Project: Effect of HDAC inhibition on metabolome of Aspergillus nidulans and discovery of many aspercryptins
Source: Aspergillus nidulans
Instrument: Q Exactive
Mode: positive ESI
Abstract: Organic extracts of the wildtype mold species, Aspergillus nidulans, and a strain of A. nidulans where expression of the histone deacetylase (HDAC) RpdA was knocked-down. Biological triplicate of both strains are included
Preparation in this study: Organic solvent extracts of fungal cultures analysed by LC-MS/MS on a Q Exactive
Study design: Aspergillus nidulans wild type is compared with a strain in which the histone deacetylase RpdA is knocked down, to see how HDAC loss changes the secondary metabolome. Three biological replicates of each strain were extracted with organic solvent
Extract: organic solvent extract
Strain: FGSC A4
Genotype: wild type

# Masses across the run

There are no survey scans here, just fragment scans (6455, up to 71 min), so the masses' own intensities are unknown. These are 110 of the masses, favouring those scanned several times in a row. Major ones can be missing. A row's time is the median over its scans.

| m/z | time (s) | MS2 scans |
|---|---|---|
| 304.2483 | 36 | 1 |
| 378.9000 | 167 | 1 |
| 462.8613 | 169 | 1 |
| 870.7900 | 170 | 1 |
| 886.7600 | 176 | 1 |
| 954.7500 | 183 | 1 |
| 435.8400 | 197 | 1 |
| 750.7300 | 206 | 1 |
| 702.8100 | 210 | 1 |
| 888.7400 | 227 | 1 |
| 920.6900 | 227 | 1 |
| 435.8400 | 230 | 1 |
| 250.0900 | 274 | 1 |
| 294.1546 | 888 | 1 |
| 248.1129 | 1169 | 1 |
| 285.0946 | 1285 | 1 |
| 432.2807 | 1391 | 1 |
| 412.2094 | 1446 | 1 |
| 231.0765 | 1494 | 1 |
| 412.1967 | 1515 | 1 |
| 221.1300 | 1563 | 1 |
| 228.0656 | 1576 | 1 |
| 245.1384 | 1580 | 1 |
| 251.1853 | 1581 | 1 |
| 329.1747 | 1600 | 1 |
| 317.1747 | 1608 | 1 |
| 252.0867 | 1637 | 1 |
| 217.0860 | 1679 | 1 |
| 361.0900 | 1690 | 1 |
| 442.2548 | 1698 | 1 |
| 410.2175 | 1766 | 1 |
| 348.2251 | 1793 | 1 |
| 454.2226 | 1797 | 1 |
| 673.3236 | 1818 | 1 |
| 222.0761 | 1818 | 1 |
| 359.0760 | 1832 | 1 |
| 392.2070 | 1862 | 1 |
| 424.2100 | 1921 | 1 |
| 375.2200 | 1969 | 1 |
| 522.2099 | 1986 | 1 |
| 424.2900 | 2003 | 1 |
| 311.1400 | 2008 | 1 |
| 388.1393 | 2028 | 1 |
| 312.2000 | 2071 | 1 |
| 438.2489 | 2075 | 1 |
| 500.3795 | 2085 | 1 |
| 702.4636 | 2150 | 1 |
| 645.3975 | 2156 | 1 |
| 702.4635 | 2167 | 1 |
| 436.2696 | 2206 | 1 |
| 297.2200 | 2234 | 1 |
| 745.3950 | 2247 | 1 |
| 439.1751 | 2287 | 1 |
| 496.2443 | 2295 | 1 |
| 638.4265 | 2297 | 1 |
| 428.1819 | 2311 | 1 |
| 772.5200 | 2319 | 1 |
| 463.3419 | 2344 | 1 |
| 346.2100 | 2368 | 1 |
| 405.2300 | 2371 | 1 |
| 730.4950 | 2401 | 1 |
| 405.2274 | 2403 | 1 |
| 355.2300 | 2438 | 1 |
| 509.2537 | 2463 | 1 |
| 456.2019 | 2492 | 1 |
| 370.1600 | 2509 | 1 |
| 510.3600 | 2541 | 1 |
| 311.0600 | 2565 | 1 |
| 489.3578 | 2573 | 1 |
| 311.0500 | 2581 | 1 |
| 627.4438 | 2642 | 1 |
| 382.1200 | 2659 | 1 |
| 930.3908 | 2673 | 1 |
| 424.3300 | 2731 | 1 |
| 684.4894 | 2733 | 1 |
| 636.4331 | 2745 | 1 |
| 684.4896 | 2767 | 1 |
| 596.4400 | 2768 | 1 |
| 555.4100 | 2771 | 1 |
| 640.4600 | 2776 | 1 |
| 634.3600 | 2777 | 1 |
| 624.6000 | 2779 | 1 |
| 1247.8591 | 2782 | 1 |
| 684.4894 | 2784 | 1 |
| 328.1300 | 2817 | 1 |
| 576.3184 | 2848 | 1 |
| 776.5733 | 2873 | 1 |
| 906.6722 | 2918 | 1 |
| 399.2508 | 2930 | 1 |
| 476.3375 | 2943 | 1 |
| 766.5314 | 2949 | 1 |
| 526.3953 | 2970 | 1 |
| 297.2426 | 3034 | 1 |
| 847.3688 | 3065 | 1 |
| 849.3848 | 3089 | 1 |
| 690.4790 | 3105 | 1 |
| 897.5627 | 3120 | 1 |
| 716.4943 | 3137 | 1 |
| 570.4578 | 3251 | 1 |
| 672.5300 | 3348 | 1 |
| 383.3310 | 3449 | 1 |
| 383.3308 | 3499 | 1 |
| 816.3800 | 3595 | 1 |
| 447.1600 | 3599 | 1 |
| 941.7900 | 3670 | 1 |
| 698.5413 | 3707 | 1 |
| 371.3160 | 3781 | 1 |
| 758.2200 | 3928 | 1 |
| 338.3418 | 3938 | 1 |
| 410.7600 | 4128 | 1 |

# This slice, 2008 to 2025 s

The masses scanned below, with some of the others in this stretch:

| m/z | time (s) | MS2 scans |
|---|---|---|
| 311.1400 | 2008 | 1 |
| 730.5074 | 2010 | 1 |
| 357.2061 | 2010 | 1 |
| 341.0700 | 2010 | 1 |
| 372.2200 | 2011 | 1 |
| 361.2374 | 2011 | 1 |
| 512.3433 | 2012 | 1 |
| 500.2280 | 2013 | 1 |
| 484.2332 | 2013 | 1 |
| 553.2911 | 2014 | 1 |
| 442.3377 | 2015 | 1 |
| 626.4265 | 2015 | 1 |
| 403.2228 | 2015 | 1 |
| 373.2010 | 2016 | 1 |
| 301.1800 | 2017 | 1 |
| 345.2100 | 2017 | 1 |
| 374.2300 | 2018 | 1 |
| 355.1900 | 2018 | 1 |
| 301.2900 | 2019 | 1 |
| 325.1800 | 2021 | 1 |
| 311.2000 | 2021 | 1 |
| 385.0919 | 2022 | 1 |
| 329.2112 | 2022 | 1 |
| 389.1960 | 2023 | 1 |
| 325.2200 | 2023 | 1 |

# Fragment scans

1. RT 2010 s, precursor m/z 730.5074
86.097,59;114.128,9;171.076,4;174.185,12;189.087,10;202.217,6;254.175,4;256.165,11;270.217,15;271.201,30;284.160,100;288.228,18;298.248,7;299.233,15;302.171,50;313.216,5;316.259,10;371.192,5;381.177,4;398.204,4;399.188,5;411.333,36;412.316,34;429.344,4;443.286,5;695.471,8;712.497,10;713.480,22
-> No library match. Formula: undetermined. Losses from the precursor: NH3 to 713.480. Low-mass fragments fit 174.185 C10H24NO+, 114.128 C7H16N+, 86.097 C5H12N+.

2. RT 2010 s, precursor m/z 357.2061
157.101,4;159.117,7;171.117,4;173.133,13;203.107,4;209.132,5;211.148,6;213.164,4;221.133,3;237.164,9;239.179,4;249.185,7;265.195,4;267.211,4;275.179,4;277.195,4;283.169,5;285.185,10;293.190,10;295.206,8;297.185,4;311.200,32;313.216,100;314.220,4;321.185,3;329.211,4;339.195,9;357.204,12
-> Ion formula C22H29O4+; adduct and structure open.

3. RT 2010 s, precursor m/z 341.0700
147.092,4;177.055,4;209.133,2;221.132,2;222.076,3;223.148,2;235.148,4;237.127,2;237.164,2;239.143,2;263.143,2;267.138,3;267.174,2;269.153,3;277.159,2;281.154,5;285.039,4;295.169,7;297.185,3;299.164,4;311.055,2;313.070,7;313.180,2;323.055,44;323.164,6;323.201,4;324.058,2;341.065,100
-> Probably not a sample metabolite as such: calcium adduct ion, CaC14H20NO4Cl+.

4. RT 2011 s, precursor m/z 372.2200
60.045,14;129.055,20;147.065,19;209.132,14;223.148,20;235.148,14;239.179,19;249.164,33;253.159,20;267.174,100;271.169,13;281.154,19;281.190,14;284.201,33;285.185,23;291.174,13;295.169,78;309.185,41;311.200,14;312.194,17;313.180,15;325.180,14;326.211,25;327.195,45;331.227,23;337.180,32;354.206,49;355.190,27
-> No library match. Formula: undetermined. Low-mass fragments fit 60.045 C2H6NO+.

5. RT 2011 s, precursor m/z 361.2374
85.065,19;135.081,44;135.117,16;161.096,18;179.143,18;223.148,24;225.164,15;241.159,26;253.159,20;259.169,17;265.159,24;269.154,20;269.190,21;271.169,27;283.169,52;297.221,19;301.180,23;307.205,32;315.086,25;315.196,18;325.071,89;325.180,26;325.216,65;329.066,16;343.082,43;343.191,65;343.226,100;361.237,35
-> Fragments: 343.226 C22H31O3+, 325.216 C22H29O2+, 283.169 C19H23O2+. Ion formula C22H33O4+; adduct and structure open.
Possible structures for C22H32O4 [M+H]+ (probability):
0.24 11,17-dihydroxy-6-methylpregn-4-ene-3,20-dione, CC(=O)C1(O)CCC2C3CC(C)C4=CC(=O)CCC4(C)C3C(O)CC21C
0.76 not listed

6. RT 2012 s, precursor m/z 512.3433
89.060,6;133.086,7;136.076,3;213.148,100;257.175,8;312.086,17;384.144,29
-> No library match. Tentative formulas, best first: C24H50NO10+, score 0.45. Low-mass fragments fit 89.060 C4H9O2+.

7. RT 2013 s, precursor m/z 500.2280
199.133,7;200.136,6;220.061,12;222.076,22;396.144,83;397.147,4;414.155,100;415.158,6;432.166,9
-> C27H34NO8+; most likely C27H33NO8 as [M+H]+. No structure assigned.

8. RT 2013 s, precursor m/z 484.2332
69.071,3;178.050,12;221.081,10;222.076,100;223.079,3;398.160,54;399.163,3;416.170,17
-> Assigned product ions: 416.170 C22H26NO7+, 398.160 C22H24NO6+, 222.076 C11H12NO4+, 221.081 C12H13O4+, 178.050 C9H8NO3+. C27H34NO7+; most likely C27H33NO7 as [M+H]+. No structure assigned.

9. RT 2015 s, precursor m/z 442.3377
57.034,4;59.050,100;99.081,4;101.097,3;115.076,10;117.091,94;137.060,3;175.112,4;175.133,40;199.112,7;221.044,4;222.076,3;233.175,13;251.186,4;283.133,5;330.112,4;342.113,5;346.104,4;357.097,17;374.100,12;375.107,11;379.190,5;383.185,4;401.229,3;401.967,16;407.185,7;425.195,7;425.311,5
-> Fragment formulas: 233.175 C12H25O4+, 175.133 C9H19O3+, 117.091 C6H13O2+, 59.050 C3H7O+. [M+NH4]+ of C21H44O8, probably PPG (7), CC(O)COC(C)COC(C)COC(C)COC(C)COC(C)COC(C)CO. Likely class: Organooxygen compounds.
Possible structures for C21H44O8 [M+NH4]+ (probability):
0.81 PPG (7), CC(O)COC(C)COC(C)COC(C)COC(C)COC(C)COC(C)CO
0.03 CC(O)COCC(C)OCC(C)OCC(C)OCC(C)OCC(C)OCC(C)O
0.16 not listed

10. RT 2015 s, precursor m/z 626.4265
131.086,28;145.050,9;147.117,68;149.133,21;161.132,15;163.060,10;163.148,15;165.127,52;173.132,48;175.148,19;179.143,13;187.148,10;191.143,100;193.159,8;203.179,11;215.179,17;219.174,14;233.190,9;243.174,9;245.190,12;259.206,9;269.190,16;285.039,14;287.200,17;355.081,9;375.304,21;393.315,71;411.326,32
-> Assigned ions: 191.143 C13H19O+, 173.132 C13H17+, 165.127 C11H17O+, 149.133 C11H17+, 147.117 C11H15+, 131.086 C10H11+. C34H60NO9+; most likely C34H56O9 as [M+NH4]+. No structure assigned.

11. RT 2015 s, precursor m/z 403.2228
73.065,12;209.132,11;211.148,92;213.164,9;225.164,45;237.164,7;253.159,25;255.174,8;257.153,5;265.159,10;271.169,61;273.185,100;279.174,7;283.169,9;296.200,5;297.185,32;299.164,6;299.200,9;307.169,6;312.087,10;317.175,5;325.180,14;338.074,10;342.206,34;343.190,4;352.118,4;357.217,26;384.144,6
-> Fragment formulas: 273.185 C18H25O2+, 271.169 C18H23O2+, 211.148 C16H19+. Best ion formula, uncertain: C22H31N2O5+.

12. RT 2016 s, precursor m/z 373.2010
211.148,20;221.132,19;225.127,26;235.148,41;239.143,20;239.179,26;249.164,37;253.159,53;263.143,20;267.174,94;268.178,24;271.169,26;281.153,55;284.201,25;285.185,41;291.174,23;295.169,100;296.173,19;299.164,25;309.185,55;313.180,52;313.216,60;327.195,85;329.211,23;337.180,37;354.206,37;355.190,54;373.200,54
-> Assigned product ions: 295.169 C20H23O2+, 267.174 C19H23O+. Ion formula C22H29O5+; adduct and structure open.

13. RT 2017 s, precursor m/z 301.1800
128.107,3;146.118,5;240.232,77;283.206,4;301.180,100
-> Ion formula C19H25O3+; adduct and structure open. Another ion of the same compound would help confirm this.

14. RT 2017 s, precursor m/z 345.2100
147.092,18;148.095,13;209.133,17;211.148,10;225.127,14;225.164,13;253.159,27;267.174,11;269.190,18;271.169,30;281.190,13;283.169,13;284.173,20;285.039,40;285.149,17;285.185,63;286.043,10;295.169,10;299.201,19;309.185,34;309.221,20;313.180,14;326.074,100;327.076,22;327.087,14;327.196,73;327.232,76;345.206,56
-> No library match. Formula: undetermined. Low-mass fragments fit 147.092 C9H11N2+.

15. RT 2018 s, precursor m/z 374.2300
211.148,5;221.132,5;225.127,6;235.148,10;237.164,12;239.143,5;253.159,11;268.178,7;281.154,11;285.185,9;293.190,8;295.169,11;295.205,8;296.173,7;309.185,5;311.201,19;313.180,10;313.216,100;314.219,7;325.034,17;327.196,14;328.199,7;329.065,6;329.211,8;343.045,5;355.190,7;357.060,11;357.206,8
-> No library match. Tentative formulas, best first: C20H33NNaO4+, score 0.12.

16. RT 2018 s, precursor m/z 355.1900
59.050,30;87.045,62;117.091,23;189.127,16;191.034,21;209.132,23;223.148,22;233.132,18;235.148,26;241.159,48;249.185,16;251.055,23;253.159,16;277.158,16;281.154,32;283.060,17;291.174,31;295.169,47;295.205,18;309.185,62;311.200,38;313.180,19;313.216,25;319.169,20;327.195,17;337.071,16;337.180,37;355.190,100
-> Assigned product ions: 309.185 C21H25O2+, 241.159 C17H21O+, 87.045 C4H7O2+. Ion formula C22H27O4+; adduct and structure open.

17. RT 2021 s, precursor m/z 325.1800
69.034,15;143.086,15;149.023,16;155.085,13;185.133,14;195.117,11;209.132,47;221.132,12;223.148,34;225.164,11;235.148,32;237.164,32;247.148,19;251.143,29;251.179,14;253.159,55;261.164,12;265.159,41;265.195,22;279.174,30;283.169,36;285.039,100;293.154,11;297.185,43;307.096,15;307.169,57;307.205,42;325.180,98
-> Assigned ions: 307.169 C21H23O2+, 253.159 C18H21O+, 209.132 C16H17+. Ion formula C21H25O3+; adduct and structure open.

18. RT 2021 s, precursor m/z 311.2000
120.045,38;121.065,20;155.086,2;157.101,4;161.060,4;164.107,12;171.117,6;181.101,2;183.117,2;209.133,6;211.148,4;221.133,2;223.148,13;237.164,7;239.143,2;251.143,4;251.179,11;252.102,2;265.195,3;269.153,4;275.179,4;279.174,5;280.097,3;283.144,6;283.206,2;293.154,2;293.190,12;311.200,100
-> Best ion formula, uncertain: C21H27O2+. Another ion of the same compound would help confirm this.

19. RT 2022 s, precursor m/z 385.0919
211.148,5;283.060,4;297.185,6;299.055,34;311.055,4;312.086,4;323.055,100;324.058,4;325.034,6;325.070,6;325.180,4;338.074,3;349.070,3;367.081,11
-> Fragments: 367.081 C20H15O7+, 323.055 C18H11O6+, 299.055 C16H11O6+. C20H17O8+; most likely C20H16O8 as [M+H]+. No structure assigned.

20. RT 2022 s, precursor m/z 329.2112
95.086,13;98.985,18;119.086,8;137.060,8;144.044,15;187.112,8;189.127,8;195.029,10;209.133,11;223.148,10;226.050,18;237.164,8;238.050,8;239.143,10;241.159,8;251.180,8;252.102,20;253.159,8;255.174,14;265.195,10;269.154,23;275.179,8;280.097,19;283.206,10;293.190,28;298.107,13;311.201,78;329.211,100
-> Fragment formulas: 311.201 C21H27O2+, 293.190 C21H25O+. Ion formula C21H29O3+; adduct and structure open.

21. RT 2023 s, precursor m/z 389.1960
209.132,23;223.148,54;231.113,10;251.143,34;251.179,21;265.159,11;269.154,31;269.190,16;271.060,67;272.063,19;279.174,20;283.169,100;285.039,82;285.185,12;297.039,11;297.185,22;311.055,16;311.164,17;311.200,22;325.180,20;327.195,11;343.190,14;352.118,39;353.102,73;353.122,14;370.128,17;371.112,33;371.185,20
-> Fragments: 283.169 C19H23O2+, 223.148 C17H19+. C22H29O6+; most likely C22H28O6 as [M+H]+. No structure assigned. Likely class: Prenol lipids.
Possible structures for C22H28O6 [M+H]+ (probability):
0.10 C=C1CC23CC1CCC2C12CCC(OC1=O)C(C)(C(=O)OC)C2C3C(=O)OC
0.90 not listed

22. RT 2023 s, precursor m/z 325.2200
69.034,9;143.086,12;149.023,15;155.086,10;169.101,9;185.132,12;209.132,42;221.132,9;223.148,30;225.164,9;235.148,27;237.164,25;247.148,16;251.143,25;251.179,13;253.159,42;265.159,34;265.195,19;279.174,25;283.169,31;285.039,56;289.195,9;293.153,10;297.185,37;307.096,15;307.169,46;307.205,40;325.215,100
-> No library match. Formula: undetermined. Low-mass fragments fit 69.034 C4H5O+.

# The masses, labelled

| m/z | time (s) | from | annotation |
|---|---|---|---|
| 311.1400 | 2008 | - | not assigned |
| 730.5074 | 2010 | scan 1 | not assigned |
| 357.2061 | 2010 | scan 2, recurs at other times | C22H29O4+ (perhaps background, or a peak's tail) |
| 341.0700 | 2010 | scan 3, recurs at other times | probably a calcium adduct ion (perhaps background, or a peak's tail) |
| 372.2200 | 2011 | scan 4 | not assigned |
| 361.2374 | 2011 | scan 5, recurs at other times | C22H33O4+ (perhaps background, or a peak's tail) |
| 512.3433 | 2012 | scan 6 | not assigned |
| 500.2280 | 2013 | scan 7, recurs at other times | probably C27H33NO8 [M+H]+ (perhaps background, or a peak's tail) |
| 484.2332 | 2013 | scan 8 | probably C27H33NO7 [M+H]+ |
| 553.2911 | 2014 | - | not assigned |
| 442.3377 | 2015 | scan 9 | likely PPG (7), C21H44O8 [M+NH4]+, usually a lab contaminant |
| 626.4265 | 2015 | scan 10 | probably C34H56O9 [M+NH4]+ |
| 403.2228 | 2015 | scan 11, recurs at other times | tentatively C22H31N2O5+ (perhaps background, or a peak's tail) |
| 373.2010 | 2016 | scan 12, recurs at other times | C22H29O5+ (perhaps background, or a peak's tail) |
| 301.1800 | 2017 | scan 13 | probably C19H25O3+ |
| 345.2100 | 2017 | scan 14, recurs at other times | not assigned (perhaps background, or a peak's tail) |
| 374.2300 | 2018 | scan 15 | not assigned |
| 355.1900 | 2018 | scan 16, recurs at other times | C22H27O4+ (perhaps background, or a peak's tail) |
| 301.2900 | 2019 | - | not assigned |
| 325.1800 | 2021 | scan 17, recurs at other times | C21H25O3+ (perhaps background, or a peak's tail) |
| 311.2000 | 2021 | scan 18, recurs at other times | tentatively C21H27O2+ (perhaps background, or a peak's tail) |
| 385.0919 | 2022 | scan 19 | probably C20H16O8 [M+H]+ |
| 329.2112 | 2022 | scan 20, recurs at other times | C21H29O3+ (perhaps background, or a peak's tail) |
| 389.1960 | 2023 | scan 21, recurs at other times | probably C22H28O6 [M+H]+ (perhaps background, or a peak's tail) |
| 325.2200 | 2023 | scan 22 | not assigned |